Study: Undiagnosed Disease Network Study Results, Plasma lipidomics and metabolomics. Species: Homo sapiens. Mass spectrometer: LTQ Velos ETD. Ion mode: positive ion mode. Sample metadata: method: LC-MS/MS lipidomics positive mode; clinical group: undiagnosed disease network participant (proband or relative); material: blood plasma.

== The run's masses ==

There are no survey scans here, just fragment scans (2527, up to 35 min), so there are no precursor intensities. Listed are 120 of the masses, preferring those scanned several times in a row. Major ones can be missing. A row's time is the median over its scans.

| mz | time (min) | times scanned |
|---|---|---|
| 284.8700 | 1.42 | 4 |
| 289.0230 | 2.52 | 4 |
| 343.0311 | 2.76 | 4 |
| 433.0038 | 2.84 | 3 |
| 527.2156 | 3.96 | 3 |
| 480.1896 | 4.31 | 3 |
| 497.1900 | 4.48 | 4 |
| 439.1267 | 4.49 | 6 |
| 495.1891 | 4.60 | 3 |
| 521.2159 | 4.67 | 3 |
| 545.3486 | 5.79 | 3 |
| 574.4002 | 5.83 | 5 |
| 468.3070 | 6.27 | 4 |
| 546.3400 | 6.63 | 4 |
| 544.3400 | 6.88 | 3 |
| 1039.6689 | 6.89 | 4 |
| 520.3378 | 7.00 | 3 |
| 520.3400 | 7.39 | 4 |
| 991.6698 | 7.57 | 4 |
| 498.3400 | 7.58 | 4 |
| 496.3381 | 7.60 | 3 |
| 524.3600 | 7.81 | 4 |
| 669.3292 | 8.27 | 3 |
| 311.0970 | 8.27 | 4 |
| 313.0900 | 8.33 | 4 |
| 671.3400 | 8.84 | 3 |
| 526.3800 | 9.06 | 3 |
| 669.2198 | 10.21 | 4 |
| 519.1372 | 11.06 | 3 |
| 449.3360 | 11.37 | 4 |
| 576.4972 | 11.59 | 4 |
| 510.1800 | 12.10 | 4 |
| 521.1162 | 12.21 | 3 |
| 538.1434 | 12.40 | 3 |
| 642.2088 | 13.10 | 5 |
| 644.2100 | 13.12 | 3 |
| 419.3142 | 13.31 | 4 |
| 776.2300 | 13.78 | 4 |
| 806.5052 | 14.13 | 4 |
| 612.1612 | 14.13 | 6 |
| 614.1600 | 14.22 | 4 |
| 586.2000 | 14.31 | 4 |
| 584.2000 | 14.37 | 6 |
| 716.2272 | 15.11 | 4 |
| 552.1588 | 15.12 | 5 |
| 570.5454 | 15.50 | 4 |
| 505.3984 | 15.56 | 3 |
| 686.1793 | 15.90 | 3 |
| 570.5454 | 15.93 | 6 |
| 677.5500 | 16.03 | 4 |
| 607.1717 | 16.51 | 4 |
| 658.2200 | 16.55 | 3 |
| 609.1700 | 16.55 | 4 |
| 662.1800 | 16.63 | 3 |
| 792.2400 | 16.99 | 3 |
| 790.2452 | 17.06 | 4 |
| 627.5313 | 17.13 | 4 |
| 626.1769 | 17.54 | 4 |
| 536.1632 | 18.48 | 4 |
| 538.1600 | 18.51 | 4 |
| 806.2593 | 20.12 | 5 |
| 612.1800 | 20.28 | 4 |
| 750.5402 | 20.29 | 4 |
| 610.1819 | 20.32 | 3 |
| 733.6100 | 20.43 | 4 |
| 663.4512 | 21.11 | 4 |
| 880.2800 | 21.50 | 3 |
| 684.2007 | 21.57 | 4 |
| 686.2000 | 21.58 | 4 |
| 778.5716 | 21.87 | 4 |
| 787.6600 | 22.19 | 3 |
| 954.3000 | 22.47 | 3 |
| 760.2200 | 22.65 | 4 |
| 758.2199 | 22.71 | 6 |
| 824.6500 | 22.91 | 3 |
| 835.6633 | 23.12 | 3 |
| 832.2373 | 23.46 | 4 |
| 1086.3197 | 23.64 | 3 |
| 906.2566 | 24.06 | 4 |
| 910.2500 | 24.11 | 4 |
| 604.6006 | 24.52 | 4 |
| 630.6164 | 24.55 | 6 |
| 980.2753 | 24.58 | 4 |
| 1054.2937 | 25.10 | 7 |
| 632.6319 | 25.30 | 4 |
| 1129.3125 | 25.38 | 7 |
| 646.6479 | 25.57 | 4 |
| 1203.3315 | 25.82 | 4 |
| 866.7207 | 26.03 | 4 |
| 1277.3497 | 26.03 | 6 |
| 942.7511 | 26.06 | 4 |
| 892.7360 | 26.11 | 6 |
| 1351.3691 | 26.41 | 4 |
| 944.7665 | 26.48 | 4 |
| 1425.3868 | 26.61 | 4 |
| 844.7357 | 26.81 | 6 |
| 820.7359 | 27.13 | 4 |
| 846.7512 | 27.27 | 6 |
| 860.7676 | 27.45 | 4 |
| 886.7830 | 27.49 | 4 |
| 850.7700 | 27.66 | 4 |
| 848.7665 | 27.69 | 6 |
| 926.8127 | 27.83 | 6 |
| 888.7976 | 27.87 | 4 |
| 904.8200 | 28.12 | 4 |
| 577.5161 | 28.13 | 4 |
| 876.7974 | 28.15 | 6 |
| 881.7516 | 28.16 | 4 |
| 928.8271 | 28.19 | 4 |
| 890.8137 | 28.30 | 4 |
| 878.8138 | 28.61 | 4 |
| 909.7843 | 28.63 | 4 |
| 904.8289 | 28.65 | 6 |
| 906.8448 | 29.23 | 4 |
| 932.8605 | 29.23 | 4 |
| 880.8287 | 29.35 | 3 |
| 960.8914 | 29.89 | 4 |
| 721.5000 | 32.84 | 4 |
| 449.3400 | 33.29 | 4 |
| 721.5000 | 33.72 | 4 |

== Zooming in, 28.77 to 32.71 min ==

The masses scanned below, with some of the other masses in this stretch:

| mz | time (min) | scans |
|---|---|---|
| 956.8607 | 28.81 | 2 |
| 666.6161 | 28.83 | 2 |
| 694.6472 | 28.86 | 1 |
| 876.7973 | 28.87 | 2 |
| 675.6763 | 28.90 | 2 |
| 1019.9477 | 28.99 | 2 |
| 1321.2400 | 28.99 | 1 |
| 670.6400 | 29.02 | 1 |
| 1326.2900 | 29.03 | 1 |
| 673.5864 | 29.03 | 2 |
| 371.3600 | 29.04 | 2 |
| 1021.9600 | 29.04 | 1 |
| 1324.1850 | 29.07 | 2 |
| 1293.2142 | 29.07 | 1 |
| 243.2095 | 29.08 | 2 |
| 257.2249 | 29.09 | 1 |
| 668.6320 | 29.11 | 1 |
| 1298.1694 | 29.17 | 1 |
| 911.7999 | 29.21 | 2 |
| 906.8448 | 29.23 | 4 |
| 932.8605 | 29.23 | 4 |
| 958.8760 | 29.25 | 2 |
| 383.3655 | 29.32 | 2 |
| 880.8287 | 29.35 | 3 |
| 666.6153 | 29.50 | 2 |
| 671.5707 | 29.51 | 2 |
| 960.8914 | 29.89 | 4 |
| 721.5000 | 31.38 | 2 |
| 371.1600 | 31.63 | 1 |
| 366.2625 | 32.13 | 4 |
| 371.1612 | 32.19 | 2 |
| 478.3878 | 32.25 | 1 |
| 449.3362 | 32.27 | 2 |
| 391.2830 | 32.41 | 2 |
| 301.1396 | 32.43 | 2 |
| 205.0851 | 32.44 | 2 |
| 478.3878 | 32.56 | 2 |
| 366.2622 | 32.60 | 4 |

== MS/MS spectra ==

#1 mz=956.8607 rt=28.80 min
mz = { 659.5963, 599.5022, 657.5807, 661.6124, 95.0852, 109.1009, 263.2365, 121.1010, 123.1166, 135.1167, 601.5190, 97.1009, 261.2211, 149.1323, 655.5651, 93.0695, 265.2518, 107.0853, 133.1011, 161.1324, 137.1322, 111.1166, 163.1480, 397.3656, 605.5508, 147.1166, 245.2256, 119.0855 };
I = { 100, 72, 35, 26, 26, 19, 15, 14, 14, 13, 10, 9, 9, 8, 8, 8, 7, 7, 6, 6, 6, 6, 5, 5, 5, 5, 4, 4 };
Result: Level 3: TG 58:4 | C61H110O6 | [M+NH4]+.
Peaks: 93.0695 = C7H9+ | 95.0852 = C7H11+ | 97.1009 = C7H13+ | 107.0853 = C8H11+ | 109.1009 = C8H13+ | 111.1166 = C8H15+ | 119.0855 = C9H11+ | 121.1010 = C9H13+ | 123.1166 = C9H15+ | 133.1011 = C10H13+ | 135.1167 = C10H15+ | 137.1322 = C10H17+ | 147.1166 = C11H15+ | 149.1323 = C11H17+ | 161.1324 = C12H17+ | 163.1480 = C12H19+ | 245.2256 = C18H29+ | 261.2211 = C18H29O+ | 263.2365 = C18H31O+ | 265.2518 = C18H33O+ | 397.3656 = C25H49O3+ | 599.5022 = C39H67O4+ | 601.5190 = C39H69O4+ | 605.5508 = C39H73O4+ | 655.5651 = C43H75O4+ | 657.5807 = C43H77O4+ | 659.5963 = C43H79O4+ | 661.6124 = C43H81O4+

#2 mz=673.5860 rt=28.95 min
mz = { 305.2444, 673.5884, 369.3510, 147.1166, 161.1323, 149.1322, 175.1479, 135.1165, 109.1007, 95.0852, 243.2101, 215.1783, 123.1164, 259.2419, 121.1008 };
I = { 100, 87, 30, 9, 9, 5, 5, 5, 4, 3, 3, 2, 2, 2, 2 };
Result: Likely formula C45H78O2 ([M+Na]+, ion C45H78NaO2+). Confidence 0.97.
Peaks: 135.1165 = C10H15+ | 147.1166 = C11H15+ | 149.1322 = C11H17+ | 161.1323 = C12H17+ | 175.1479 = C13H19+ | 305.2444 = C18H34NaO2+ | 369.3510 = C27H45+ | 673.5884 = precursor

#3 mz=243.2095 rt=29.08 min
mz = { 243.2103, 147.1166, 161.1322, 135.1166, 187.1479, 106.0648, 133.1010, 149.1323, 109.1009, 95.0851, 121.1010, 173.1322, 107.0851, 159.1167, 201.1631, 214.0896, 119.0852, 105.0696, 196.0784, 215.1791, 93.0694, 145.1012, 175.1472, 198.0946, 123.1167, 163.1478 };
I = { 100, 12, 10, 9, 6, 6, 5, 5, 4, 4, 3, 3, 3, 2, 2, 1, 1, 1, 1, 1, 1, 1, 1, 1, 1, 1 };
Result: The ion is C18H27+. Confidence 1.00.
Peaks: 93.0694 = C7H9+ | 95.0851 = C7H11+ | 105.0696 = C8H9+ | 107.0851 = C8H11+ | 109.1009 = C8H13+ | 119.0852 = C9H11+ | 121.1010 = C9H13+ | 123.1167 = C9H15+ | 133.1010 = C10H13+ | 135.1166 = C10H15+ | 145.1012 = C11H13+ loss of C7H14 | 147.1166 = C11H15+ loss of C7H12 | 149.1323 = C11H17+ loss of C7H10 | 159.1167 = C12H15+ loss of C6H12 | 161.1322 = C12H17+ loss of C6H10 | 163.1478 = C12H19+ loss of C6H8 | 173.1322 = C13H17+ loss of C5H10 | 175.1472 = C13H19+ loss of C5H8 | 187.1479 = C14H19+ loss of C4H8 | 201.1631 = C15H21+ loss of C3H6 | 215.1791 = C16H23+ loss of C2H4 | 243.2103 = precursor

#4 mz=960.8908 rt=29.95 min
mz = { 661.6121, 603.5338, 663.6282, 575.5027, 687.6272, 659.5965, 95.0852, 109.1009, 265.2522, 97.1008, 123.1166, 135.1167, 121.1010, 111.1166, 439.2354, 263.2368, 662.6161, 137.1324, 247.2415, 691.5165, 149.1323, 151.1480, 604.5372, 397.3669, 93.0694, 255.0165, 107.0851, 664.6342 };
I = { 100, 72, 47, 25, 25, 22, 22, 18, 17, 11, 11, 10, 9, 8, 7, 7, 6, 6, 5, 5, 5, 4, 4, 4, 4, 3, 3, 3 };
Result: Lipid: TG 58:2 (C61H114O6, [M+NH4]+).
Peaks: 95.0852 = C7H11+ | 97.1008 = C7H13+ | 109.1009 = C8H13+ | 111.1166 = C8H15+ | 121.1010 = C9H13+ | 123.1166 = C9H15+ | 135.1167 = C10H15+ | 137.1324 = C10H17+ | 149.1323 = C11H17+ | 151.1480 = C11H19+ | 247.2415 = C18H31+ | 263.2368 = C18H31O+ | 265.2522 = C18H33O+ | 575.5027 = C37H67O4+ | 603.5338 = C39H71O4+ | 659.5965 = C43H79O4+ | 661.6121 = C43H81O4+ | 663.6282 = C43H83O4+ | 687.6272 = C45H83O4+

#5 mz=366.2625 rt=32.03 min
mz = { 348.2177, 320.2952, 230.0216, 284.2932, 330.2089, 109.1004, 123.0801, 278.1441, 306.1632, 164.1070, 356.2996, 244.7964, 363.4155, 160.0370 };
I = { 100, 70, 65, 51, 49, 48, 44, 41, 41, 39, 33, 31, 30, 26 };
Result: Best ion formula, uncertain: C21H36NO4+.

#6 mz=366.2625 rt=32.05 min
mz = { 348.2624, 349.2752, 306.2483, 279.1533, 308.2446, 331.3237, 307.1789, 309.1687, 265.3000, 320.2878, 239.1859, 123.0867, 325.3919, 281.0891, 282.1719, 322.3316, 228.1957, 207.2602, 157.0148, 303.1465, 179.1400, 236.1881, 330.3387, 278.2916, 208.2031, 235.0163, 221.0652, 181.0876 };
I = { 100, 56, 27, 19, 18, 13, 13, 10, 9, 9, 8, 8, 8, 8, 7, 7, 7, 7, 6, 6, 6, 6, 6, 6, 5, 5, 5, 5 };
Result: Best ion formula, uncertain: C21H36NO4+. Much of the strong signal is not assigned to this ion.

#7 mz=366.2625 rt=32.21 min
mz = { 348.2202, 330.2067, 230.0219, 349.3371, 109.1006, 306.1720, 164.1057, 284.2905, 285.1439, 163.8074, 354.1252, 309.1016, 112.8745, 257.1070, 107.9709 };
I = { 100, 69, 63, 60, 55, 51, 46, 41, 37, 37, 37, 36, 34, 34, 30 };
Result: Best ion formula, uncertain: C21H36NO4+.

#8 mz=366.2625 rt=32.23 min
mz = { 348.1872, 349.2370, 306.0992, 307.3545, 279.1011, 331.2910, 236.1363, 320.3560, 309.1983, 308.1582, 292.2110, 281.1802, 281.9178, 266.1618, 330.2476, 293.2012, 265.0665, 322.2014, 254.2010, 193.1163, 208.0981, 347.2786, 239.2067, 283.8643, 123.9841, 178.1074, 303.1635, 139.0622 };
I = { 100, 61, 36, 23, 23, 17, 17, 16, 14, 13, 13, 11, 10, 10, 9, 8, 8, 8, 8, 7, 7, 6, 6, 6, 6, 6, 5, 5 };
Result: Best ion formula, uncertain: C21H36NO4+. Much of the strong signal is not assigned to this ion.

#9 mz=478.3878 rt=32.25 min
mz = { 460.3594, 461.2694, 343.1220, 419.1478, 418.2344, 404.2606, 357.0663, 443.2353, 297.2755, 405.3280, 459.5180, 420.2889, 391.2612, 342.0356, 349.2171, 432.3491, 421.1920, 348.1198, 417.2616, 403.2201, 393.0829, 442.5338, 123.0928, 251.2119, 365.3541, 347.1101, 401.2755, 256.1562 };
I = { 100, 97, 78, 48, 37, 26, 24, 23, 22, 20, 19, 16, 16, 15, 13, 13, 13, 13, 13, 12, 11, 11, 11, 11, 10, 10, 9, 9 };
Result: Best ion formula, uncertain: C29H52NO4+. This scan alone may not settle the call. Much of the strong signal is not assigned to this ion.

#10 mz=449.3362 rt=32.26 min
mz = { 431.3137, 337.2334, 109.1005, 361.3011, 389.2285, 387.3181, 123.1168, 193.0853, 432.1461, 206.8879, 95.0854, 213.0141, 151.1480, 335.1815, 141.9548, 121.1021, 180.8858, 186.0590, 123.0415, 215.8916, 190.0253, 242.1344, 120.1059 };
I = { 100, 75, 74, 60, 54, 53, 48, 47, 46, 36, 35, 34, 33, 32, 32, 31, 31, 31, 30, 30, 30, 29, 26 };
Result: Best ion formula, uncertain: C26H45N2O4+. This scan alone may not settle the call.

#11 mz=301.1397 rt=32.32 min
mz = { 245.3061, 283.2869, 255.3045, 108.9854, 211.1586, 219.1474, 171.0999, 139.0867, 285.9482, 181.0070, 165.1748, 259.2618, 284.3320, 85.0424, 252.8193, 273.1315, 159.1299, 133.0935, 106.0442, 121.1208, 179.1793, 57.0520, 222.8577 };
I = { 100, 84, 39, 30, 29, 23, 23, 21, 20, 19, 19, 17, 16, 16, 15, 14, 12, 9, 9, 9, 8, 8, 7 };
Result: Mass differences fit C6H10O5 to 139.0867. By mass alone: 139.0867 C7H11N2O+.

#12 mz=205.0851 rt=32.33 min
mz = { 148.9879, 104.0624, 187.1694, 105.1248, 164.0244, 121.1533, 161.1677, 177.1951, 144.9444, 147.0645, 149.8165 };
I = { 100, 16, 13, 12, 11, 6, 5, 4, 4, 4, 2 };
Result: The ion is C12H13O3+. This scan alone may not settle the call. Much of the strong signal is not assigned to this ion.

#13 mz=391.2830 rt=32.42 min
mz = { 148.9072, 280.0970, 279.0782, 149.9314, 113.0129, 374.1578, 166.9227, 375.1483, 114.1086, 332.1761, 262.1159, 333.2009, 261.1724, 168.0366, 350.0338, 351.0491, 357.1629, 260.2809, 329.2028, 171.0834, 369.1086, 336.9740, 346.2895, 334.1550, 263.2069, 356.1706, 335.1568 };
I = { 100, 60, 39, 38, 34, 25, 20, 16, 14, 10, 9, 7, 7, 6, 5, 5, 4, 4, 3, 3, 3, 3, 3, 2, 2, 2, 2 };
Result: Best ion formula, uncertain: C24H39O4+. This scan alone may not settle the call. Much of the strong signal is not assigned to this ion.

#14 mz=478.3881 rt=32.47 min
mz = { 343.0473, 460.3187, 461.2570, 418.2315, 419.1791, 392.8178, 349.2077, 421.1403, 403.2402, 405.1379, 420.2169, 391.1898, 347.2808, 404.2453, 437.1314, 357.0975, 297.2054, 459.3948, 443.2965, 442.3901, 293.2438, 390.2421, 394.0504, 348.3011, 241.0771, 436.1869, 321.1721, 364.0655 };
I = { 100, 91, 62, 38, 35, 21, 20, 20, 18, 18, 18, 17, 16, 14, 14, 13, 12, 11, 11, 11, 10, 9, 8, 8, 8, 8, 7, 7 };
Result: Best ion formula, uncertain: C29H52NO4+. This scan alone may not settle the call. Much of the strong signal is not assigned to this ion.

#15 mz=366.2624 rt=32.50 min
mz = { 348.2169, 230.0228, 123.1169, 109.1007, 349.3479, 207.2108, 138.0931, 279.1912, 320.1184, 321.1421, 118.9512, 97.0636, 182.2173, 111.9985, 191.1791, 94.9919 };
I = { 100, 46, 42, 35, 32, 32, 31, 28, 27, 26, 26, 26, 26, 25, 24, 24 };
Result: Best ion formula, uncertain: C21H36NO4+.

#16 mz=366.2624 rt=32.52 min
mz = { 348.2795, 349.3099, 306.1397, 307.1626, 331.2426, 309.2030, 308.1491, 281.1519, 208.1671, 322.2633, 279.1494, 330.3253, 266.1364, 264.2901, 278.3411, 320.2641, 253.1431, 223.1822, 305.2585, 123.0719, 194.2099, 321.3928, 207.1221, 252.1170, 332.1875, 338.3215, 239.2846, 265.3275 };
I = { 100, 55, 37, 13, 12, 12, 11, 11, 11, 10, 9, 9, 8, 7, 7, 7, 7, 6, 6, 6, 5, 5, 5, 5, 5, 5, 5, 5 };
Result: Best ion formula, uncertain: C21H36NO4+. This scan alone may not settle the call. Much of the strong signal is not assigned to this ion.

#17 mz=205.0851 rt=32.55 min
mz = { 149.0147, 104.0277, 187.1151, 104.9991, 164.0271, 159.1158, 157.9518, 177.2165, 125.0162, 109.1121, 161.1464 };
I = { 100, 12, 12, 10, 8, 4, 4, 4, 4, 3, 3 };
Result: Best ion formula, uncertain: C12H13O3+. This scan alone may not settle the call. Much of the strong signal is not assigned to this ion.

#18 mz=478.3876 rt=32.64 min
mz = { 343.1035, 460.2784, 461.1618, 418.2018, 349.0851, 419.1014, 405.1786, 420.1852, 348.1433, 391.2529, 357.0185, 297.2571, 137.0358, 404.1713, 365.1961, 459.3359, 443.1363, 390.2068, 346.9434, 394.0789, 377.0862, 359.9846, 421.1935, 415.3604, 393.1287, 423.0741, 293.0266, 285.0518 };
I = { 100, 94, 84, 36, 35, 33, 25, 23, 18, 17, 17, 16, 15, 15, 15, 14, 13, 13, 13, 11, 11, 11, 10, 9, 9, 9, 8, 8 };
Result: Best ion formula, uncertain: C29H52NO4+. This scan alone may not settle the call. Much of the strong signal is not assigned to this ion.

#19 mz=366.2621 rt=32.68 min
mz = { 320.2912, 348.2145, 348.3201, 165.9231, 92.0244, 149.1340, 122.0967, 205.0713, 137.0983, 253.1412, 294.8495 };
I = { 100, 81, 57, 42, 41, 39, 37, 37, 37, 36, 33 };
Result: Best ion formula, uncertain: C21H36NO4+.

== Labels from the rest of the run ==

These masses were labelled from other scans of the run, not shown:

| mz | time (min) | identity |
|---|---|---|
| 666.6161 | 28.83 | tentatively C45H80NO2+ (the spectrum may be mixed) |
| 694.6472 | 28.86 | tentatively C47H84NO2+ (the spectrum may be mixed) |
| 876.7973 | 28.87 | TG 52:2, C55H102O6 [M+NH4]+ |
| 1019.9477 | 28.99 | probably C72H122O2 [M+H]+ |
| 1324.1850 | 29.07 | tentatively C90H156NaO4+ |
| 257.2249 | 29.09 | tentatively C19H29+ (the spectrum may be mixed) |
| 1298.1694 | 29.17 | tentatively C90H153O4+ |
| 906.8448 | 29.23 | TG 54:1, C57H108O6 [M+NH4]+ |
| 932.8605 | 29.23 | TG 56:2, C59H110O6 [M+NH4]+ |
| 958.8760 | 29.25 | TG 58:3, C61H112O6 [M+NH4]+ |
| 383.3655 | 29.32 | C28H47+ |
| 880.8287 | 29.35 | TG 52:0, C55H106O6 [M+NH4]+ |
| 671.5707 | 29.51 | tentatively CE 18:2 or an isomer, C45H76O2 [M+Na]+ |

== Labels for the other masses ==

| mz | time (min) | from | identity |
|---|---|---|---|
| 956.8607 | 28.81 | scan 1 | TG 58:4, C61H110O6 [M+NH4]+ |
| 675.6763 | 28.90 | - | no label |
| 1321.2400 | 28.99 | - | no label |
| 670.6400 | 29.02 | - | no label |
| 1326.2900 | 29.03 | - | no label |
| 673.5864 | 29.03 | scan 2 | probably C45H78O2 [M+Na]+ |
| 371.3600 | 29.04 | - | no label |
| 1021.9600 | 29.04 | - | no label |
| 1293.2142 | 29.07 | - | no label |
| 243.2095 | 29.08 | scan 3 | C18H27+ |
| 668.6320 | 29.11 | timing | probably [M+NH4]+ of the molecule that gives 673.5864 (C45H78O2) |
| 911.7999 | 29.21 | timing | probably [M+Na]+ of the molecule that gives 906.8448 (TG 54:1) |
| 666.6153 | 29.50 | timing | probably [M+NH4]+ of the molecule that gives 671.5707 (tentatively CE 18:2 or an isomer) |
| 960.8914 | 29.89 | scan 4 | TG 58:2, C61H114O6 [M+NH4]+ |
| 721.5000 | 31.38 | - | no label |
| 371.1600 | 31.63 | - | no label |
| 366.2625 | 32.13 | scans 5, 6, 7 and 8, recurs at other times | tentatively C21H36NO4+ (perhaps background, or a peak's tail) |
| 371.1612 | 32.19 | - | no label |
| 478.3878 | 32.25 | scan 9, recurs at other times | tentatively C29H52NO4+ (the spectrum may be mixed) (perhaps background, or a peak's tail) |
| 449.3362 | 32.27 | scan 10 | tentatively C26H45N2O4+ |
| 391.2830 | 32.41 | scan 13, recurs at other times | tentatively C24H39O4+ (the spectrum may be mixed) (perhaps background, or a peak's tail) |
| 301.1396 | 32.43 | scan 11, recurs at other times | no label (perhaps background, or a peak's tail) |
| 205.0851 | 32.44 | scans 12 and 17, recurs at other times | probably C12H13O3+ (the spectrum may be mixed) (perhaps background, or a peak's tail) |
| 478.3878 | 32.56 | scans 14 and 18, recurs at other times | tentatively C29H52NO4+ (the spectrum may be mixed) (perhaps background, or a peak's tail) |
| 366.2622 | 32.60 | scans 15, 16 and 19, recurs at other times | tentatively C21H36NO4+ (perhaps background, or a peak's tail) |

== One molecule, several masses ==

- At 29.03 min, 2 masses probably come from one molecule, C45H78O2: 673.5864 [M+Na]+ and 668.6320 [M+NH4]+.
- At 29.23 min, 2 masses probably come from one molecule, TG 54:1 (C57H108O6): 906.8448 [M+NH4]+ and 911.7999 [M+Na]+.
- At 29.51 min, 2 masses probably come from one molecule, tentatively CE 18:2 or an isomer (C45H76O2): 671.5707 [M+Na]+ and 666.6153 [M+NH4]+.